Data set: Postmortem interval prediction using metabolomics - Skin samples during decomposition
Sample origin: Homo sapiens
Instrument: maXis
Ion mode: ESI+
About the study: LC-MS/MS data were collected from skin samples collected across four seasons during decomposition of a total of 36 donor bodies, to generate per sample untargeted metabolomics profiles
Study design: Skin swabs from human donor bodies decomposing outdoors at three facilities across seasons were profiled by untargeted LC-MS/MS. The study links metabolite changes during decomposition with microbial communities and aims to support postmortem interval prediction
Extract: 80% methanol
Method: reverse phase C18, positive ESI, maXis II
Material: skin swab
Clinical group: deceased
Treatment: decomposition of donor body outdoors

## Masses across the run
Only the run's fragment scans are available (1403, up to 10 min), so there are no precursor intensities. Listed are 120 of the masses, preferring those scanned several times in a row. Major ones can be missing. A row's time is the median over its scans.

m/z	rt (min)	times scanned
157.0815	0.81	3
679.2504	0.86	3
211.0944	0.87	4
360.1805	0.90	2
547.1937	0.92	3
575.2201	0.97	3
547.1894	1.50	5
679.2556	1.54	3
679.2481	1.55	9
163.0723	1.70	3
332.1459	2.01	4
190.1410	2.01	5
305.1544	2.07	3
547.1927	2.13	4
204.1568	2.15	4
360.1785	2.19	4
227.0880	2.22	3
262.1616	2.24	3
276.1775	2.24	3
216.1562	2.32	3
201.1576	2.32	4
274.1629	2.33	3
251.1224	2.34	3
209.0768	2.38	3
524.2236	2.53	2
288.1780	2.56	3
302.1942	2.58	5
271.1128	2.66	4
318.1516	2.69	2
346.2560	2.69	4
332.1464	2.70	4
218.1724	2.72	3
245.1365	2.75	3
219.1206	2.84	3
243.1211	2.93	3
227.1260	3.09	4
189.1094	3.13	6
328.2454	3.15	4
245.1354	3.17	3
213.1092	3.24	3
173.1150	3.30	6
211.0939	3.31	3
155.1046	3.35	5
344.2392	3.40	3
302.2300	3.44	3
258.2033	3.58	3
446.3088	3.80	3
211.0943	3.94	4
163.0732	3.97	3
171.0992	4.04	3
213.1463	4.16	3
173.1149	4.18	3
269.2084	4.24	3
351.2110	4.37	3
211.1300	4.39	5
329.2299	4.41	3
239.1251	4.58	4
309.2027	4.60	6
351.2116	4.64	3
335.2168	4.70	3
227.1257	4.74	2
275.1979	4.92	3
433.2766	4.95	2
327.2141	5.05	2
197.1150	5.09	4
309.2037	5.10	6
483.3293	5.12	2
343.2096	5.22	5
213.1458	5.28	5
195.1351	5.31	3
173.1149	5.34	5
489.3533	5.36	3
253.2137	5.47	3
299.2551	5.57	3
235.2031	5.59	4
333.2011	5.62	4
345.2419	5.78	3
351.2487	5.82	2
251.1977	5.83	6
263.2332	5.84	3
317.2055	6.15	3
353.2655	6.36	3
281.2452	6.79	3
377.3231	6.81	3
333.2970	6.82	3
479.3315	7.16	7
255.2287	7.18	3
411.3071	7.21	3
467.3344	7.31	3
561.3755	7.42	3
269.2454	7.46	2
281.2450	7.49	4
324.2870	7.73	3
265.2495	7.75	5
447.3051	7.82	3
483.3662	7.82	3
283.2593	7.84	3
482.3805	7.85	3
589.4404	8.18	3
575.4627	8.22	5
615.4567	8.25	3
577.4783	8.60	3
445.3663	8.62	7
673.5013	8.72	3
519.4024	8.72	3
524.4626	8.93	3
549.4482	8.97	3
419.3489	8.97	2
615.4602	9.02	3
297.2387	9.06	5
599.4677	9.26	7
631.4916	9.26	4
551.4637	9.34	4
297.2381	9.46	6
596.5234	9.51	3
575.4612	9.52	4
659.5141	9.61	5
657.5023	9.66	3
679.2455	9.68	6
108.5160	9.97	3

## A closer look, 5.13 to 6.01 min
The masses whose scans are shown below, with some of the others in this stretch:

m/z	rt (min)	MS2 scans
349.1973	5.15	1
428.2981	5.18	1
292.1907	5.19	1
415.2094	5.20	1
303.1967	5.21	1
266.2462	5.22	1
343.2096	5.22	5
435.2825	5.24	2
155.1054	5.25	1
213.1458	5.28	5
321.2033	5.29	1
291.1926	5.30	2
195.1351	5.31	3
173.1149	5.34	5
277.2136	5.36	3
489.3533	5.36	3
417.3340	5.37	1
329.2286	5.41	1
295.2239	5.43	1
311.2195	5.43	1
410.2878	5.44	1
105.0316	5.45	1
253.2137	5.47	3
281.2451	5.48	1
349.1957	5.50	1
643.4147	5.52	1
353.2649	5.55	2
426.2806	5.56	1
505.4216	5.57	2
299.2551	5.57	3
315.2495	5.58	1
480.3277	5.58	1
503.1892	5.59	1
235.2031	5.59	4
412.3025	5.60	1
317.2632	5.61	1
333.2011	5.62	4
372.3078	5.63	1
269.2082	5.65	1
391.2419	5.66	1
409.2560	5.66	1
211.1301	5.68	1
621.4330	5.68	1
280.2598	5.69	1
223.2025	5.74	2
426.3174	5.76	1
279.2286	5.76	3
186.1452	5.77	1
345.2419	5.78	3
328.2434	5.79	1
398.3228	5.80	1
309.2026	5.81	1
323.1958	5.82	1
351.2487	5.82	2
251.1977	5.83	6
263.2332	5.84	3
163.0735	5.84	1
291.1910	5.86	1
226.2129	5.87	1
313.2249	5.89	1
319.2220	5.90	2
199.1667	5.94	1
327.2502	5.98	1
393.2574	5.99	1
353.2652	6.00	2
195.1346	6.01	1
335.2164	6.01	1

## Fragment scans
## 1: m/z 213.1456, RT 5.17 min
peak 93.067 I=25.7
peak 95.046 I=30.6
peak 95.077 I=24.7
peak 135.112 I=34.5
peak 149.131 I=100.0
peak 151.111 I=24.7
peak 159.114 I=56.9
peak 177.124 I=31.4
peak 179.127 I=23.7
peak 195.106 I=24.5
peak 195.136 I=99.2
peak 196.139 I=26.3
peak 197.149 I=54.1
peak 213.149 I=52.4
Ion formula C12H21O3+; adduct and structure open. A better scan would help confirm this. Some main peaks are unassigned, so the spectrum may be mixed.

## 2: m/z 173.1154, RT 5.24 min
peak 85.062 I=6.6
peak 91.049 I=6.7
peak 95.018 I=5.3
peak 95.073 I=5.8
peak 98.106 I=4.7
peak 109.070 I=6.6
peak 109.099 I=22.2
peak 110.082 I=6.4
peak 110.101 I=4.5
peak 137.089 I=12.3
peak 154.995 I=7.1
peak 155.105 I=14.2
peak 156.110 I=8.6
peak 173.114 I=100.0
Precursor loses H2O to 155.105, CH2O2 + H2O to 109.099. No formula scored well. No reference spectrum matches.

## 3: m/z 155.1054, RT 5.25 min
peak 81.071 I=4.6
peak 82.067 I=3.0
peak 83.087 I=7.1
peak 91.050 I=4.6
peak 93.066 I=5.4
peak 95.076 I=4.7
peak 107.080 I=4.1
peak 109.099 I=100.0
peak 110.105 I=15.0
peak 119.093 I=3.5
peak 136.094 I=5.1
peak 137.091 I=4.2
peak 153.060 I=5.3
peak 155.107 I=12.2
Tentative composition C9H15O2+. A better scan would help confirm this.

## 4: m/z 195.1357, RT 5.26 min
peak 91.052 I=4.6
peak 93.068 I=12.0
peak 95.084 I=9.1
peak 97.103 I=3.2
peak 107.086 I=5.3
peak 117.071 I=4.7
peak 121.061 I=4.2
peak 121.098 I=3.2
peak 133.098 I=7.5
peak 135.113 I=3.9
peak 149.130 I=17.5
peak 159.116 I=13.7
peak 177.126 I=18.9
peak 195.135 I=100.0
Precursor loses H2O to 177.126, 2 H2O to 159.116, CH2O2 to 149.130. By mass alone: 97.103 C7H13+. No formula scored well. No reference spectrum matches.

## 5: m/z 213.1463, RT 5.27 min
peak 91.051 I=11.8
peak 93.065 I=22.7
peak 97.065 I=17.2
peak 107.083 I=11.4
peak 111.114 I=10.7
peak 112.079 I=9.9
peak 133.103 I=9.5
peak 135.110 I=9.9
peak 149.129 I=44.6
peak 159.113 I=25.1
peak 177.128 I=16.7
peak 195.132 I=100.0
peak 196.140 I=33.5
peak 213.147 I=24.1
Tentative composition C12H21O3+.

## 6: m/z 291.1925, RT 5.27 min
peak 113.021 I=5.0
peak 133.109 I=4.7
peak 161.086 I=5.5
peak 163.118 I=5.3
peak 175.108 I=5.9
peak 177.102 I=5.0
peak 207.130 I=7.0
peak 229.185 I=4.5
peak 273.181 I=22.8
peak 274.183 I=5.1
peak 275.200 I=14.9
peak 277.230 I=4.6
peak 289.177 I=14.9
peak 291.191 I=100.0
No formula scored well. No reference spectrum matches.

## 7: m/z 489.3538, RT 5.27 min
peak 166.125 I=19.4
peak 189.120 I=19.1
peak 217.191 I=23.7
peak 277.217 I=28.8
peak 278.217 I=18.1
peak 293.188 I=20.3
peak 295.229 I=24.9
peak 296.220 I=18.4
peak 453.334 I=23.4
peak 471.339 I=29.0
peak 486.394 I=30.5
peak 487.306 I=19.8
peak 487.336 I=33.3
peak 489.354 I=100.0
Tentative composition C30H49O5+. A better scan would help confirm this.

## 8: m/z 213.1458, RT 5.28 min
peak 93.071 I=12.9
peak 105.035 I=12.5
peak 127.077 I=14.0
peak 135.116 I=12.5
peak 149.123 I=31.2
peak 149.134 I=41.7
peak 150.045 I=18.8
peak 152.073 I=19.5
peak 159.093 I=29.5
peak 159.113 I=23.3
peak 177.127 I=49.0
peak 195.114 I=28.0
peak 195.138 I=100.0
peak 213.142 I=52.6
Precursor loses 2 H2O to 177.127. Tentative formulas, best first: C12H21O3+ 0.69. If C12H21O3+: assigned ions: 195.138 C12H19O2+, 177.127 C12H17O+, 149.134 C11H17+, 135.116 C10H15+, 105.035 C7H5O+, 93.071 C7H9+. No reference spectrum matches.

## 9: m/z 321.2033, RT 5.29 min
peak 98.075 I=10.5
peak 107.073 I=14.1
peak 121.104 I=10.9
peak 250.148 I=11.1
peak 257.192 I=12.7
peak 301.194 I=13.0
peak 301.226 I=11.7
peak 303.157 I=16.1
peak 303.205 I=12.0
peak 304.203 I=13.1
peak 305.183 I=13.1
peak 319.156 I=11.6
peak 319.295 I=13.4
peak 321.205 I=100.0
Tentative composition C19H29O4+. The call may need more than this one scan.

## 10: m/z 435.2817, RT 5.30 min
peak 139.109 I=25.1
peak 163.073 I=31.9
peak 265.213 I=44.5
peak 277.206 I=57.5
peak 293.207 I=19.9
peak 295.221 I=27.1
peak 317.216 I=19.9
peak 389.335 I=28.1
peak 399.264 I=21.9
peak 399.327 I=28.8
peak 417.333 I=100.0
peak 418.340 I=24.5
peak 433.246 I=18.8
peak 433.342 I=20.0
Tentative composition C24H39N2O5+. The call may need more than this one scan. Estimated probability 0.54.
Peak assignments:
- 163.073 C5H11N2O4+
- 265.213 C12H29N2O4+ loss of C12H10O
- 293.207 C13H29N2O5+ loss of C11H10
- 295.221 C13H31N2O5+ loss of C11H8
- 399.264 C24H35N2O3+ loss of 2 H2O

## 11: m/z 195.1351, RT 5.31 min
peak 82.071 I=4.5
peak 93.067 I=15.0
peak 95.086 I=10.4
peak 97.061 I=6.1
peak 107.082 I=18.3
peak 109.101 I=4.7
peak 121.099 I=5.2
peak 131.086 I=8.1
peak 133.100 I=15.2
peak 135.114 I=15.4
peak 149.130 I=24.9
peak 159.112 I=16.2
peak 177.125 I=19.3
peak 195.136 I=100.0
Tentative composition C10H20NaO2+. Estimated probability 0.87.
Peak assignments:
- 95.086 C7H11+
- 97.061 C4H10NaO+ loss of C6H10O
- 109.101 C8H13+
- 177.125 C10H18NaO+ loss of H2O
- 195.136 precursor
Ranked candidates for C10H20O2 [M+Na]+:
- Methyl nonanoate, CCCCCCCCC(=O)OC: 32%
- 2-Octyl acetate, CCCCCCC(C)OC(C)=O: 7%
- 2-Ethylhexyl acetate, CCCCC(CC)COC(C)=O: 5%
- other: 56%

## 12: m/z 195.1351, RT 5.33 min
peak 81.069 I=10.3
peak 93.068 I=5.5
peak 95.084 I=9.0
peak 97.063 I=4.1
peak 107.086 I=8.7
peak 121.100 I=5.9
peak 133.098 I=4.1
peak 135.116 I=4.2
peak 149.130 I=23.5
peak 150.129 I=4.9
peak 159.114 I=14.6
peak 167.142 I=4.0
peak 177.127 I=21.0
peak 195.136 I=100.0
Tentative composition C12H19O2+. Estimated probability 0.81.
Peak assignments:
- 81.069 C6H9+ loss of C6H10O2
- 93.068 C7H9+ loss of C5H10O2
- 95.084 C7H11+ loss of C5H8O2
- 97.063 C6H9O+ loss of C6H10O
- 107.086 C8H11+ loss of C4H8O2
- 121.100 C9H13+ loss of C3H6O2
- 135.116 C10H15+ loss of C2H4O2
- 167.142 C11H19O+ loss of CO
- 177.127 C12H17O+ loss of H2O
- 195.136 precursor

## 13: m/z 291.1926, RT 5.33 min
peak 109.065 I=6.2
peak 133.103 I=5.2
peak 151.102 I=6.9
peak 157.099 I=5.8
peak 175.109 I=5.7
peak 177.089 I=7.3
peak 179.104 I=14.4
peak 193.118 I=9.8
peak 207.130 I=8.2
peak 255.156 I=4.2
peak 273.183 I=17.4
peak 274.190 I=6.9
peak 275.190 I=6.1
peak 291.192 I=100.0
Precursor loses H2O to 273.183. Tentative formulas, best first: C13H27N2O5+ 0.54. If right, neutral C13H26N2O5, [M+H]+. If C13H27N2O5+: fragment formulas: 273.183 C13H25N2O4+, 193.118 C7H17N2O4+, 179.104 C6H15N2O4+, 177.089 C6H13N2O4+, 175.109 C7H15N2O3+, 157.099 C7H13N2O2+, 133.103 C10H13+, 109.065 C7H9O+. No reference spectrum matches.

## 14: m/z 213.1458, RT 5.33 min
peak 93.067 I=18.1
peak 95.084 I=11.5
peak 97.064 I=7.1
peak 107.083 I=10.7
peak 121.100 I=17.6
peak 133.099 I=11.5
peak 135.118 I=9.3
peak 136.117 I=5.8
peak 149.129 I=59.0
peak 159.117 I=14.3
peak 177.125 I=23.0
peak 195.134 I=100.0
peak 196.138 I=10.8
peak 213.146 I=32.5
Ion formula C12H21O3+; adduct and structure open. A better scan would help confirm this.

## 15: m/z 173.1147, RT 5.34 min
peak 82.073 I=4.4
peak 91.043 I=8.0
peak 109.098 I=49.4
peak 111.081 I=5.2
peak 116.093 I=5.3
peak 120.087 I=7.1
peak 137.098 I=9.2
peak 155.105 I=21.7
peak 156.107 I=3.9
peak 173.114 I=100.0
Precursor loses H2O to 155.105, CH2O2 + H2O to 109.098. No formula scored well. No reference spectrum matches.

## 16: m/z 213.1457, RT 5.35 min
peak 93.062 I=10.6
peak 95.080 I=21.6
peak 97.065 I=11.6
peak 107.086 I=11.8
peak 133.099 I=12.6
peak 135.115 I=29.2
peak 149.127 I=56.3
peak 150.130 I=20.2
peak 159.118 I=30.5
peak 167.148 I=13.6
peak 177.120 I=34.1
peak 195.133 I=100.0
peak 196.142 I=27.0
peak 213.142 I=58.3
By mass alone: 149.127 C6H17N2O2+. No formula scored well. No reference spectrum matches.

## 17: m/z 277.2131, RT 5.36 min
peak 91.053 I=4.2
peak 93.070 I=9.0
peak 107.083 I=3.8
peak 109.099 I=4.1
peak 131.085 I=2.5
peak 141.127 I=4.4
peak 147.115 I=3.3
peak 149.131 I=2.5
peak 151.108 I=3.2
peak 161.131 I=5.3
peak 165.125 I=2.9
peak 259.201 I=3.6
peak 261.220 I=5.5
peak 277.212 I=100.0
Tentative formulas, best first: C18H29O2+ 0.56. If C18H29O2+: assigned product ions: 161.131 C12H17+, 149.131 C11H17+, 141.127 C9H17O+, 131.085 C10H11+, 93.070 C7H9+, 91.053 C7H7+. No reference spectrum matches.

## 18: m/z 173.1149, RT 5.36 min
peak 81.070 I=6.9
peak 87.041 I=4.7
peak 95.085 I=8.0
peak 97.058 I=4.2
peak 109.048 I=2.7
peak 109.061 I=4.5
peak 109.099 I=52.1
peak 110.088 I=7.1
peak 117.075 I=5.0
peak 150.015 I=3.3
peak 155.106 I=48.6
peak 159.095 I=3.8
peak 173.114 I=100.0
Precursor loses CH2O2 + H2O to 109.099. Tentative formulas, best first: C9H17O3+ 0.88. If right, neutral C9H16O3, [M+H]+. If C9H17O3+: assigned product ions: 155.106 C9H15O2+, 109.099 C8H13+, 95.085 C7H11+, 81.070 C6H9+. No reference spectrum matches.

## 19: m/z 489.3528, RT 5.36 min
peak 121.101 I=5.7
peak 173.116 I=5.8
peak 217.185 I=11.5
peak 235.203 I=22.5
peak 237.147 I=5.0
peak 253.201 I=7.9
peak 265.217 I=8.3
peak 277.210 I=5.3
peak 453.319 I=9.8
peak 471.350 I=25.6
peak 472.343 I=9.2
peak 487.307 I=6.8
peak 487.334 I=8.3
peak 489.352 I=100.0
Tentative composition C30H49O5+. A better scan would help confirm this.

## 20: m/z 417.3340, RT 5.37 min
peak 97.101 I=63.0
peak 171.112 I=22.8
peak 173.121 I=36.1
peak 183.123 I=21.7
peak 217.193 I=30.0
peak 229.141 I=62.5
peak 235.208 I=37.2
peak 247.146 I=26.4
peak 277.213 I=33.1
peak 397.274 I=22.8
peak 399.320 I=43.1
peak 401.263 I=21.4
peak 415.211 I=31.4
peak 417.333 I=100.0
Tentative composition C27H45O3+. A better scan would help confirm this. Some main peaks are unassigned, so the spectrum may be mixed.

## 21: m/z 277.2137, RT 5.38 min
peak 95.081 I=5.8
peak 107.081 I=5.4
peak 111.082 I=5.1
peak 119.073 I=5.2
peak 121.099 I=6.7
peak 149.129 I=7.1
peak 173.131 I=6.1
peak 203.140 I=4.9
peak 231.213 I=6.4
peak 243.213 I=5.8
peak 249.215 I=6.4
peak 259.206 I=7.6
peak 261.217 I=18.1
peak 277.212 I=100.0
Precursor loses H2O to 259.206. By mass alone: 111.082 C7H11O+. No formula scored well. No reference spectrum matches.

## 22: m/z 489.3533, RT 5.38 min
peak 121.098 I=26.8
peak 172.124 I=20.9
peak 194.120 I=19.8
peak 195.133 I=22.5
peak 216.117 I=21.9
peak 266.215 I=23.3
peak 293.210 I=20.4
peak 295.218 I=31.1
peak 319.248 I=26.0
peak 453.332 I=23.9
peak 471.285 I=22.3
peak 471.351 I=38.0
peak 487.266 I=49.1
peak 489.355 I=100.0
Ion formula C30H49O5+; adduct and structure open. A better scan would help confirm this.

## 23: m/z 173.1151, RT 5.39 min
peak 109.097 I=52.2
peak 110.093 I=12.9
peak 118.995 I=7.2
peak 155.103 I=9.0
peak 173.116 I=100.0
Ion formula C9H17O3+; adduct and structure open. A better scan would help confirm this.

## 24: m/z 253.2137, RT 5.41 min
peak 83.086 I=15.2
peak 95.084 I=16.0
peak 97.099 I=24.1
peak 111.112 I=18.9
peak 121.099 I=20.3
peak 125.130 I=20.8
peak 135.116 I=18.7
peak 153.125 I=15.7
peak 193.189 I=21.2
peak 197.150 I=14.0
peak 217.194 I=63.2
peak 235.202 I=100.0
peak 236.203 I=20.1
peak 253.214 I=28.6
Ion formula C16H29O2+; adduct and structure open. A better scan would help confirm this.

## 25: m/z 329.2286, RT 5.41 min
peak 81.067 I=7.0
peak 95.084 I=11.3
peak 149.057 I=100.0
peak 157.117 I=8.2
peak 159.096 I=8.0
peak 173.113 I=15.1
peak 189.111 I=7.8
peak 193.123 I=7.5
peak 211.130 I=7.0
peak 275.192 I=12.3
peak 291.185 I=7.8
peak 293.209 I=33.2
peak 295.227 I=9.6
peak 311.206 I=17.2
Tentative composition C18H33O5+. A better scan would help confirm this. Some main peaks are unassigned, so the spectrum may be mixed.

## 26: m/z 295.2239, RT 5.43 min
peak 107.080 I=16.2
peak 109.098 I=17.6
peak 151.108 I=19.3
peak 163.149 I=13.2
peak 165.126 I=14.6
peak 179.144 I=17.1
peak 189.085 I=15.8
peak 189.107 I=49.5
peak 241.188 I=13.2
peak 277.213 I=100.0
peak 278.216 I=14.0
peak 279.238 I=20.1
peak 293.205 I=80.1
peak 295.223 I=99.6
Precursor loses H2O to 277.213. By mass alone: 163.149 C12H19+, 107.080 C3H11N2O2+. No formula scored well. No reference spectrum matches.

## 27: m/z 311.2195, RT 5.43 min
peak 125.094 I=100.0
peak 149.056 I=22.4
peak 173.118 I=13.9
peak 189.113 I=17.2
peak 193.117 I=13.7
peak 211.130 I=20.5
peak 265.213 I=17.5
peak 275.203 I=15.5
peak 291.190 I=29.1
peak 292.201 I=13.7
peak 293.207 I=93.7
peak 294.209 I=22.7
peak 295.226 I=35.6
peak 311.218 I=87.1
Ion formula C18H31O4+; adduct and structure open. A better scan would help confirm this.

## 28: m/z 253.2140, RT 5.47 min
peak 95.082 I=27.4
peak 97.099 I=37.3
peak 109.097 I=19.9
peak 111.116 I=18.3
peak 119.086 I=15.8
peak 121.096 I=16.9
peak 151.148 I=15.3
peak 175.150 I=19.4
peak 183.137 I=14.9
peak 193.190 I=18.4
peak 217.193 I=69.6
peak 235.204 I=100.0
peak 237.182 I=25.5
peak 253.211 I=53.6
Ion formula C16H29O2+; adduct and structure open. A better scan would help confirm this. Estimated probability 0.98.
Peak assignments:
- 111.116 C8H15+ loss of C8H14O2
- 119.086 C9H11+
- 151.148 C11H19+ loss of C5H10O2
- 175.150 C13H19+
- 183.137 C11H19O2+ loss of C5H10
- 217.193 C16H25+ loss of 2 H2O
- 235.204 C16H27O+ loss of H2O

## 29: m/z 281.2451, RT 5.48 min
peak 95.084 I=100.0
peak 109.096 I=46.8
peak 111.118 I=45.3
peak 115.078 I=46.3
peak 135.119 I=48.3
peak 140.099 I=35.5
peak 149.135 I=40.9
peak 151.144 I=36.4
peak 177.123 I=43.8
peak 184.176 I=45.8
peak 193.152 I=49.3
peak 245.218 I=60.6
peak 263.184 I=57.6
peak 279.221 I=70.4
Tentative composition C18H33O2+. A better scan would help confirm this. Some main peaks are unassigned, so the spectrum may be mixed.

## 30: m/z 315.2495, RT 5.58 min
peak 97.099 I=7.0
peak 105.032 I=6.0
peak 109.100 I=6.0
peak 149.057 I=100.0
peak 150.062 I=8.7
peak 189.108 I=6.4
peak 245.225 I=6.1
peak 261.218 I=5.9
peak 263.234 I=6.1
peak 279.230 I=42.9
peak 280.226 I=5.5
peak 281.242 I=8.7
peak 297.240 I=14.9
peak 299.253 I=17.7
Tentative composition C18H35O4+. Another ion of the same compound would help confirm this. Some main peaks are unassigned, so the spectrum may be mixed.

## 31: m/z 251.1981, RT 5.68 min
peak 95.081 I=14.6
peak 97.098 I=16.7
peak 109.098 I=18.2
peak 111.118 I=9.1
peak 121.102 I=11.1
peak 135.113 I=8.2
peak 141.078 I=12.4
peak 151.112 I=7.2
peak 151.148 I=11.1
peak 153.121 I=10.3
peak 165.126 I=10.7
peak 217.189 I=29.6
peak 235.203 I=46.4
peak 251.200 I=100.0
Tentative composition C16H27O2+. A better scan would help confirm this. Some main peaks are unassigned, so the spectrum may be mixed.

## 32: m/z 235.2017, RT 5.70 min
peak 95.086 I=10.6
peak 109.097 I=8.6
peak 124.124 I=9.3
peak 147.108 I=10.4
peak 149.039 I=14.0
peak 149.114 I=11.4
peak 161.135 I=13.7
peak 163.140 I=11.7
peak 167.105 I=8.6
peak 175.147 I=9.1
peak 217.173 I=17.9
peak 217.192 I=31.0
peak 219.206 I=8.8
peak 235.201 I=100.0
Precursor loses H2O to 217.192. No formula scored well. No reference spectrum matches.

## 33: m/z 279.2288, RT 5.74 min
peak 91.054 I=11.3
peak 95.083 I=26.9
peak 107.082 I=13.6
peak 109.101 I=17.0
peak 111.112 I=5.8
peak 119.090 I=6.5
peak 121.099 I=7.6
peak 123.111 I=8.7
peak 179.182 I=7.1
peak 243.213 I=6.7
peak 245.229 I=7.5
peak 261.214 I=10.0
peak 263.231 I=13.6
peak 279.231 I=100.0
Ion formula C18H31O2+; adduct and structure open. A better scan would help confirm this.

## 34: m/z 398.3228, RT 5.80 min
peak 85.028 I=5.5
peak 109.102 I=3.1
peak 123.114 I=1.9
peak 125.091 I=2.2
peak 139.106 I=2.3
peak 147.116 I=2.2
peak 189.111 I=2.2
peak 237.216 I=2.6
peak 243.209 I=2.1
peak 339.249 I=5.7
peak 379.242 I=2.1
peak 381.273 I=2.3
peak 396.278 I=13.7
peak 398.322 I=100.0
Precursor loses C3H9N to 339.249. By mass alone: 109.102 C8H13+. No formula scored well. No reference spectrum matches.

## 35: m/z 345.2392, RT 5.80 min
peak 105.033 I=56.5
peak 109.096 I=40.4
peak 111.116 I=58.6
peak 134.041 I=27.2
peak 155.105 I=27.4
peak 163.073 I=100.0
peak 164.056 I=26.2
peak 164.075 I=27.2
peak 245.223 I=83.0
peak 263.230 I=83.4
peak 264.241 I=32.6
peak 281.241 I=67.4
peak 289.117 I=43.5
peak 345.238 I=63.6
By mass alone: 111.116 C8H15+. No formula scored well. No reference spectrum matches.

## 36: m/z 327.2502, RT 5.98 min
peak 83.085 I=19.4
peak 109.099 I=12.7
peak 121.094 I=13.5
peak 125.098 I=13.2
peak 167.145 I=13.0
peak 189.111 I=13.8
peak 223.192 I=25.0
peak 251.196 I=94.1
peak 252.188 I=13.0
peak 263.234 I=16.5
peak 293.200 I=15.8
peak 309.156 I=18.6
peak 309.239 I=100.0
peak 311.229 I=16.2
Tentative composition C19H35O4+. A better scan would help confirm this.

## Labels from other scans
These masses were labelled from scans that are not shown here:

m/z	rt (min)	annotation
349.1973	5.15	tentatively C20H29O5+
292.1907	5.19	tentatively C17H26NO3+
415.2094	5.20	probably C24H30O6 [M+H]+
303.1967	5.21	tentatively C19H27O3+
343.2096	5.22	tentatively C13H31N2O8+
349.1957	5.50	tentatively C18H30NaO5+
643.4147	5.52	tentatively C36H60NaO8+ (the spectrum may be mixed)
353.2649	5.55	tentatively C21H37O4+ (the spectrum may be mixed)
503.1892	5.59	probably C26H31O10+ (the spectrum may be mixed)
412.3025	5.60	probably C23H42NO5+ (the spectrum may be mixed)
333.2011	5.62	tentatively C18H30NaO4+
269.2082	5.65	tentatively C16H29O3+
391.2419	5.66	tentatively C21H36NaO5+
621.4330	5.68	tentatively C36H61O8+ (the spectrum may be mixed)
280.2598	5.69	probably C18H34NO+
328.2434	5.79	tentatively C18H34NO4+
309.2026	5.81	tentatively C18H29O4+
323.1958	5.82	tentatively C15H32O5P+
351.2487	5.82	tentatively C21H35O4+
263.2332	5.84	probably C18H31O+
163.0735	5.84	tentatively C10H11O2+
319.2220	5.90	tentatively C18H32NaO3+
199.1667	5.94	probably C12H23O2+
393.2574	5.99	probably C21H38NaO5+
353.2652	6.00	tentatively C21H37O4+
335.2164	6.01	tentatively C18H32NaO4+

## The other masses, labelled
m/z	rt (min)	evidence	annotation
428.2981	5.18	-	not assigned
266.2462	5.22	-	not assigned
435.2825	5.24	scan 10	tentatively C24H39N2O5+
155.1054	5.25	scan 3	tentatively C9H15O2+
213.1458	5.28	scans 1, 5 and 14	probably C12H21O3+ (the spectrum may be mixed)
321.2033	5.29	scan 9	tentatively C19H29O4+
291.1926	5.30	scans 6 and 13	not assigned
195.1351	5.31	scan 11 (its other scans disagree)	tentatively C10H20NaO2+
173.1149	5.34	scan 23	probably C9H17O3+
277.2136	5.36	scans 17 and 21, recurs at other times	not assigned (perhaps background, or a peak's tail)
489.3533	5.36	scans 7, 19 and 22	tentatively C30H49O5+
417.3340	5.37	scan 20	tentatively C27H45O3+ (the spectrum may be mixed)
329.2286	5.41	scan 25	tentatively C18H33O5+ (the spectrum may be mixed)
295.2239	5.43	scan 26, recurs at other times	not assigned (perhaps background, or a peak's tail)
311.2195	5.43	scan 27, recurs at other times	probably C18H31O4+ (perhaps background, or a peak's tail)
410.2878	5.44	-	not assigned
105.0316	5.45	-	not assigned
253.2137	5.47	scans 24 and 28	probably C16H29O2+
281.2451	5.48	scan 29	tentatively C18H33O2+ (the spectrum may be mixed)
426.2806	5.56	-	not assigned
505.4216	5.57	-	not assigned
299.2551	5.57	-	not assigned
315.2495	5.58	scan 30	tentatively C18H35O4+ (the spectrum may be mixed)
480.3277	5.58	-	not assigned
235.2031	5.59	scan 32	not assigned
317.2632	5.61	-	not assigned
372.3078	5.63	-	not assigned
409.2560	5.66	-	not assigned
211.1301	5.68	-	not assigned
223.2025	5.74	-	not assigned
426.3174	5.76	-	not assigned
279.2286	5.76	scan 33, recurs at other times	probably C18H31O2+ (perhaps background, or a peak's tail)
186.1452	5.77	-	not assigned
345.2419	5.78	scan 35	not assigned
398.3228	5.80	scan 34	not assigned
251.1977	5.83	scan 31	tentatively C16H27O2+ (the spectrum may be mixed)
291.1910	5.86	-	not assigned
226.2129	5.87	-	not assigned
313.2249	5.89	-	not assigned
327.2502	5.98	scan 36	tentatively C19H35O4+
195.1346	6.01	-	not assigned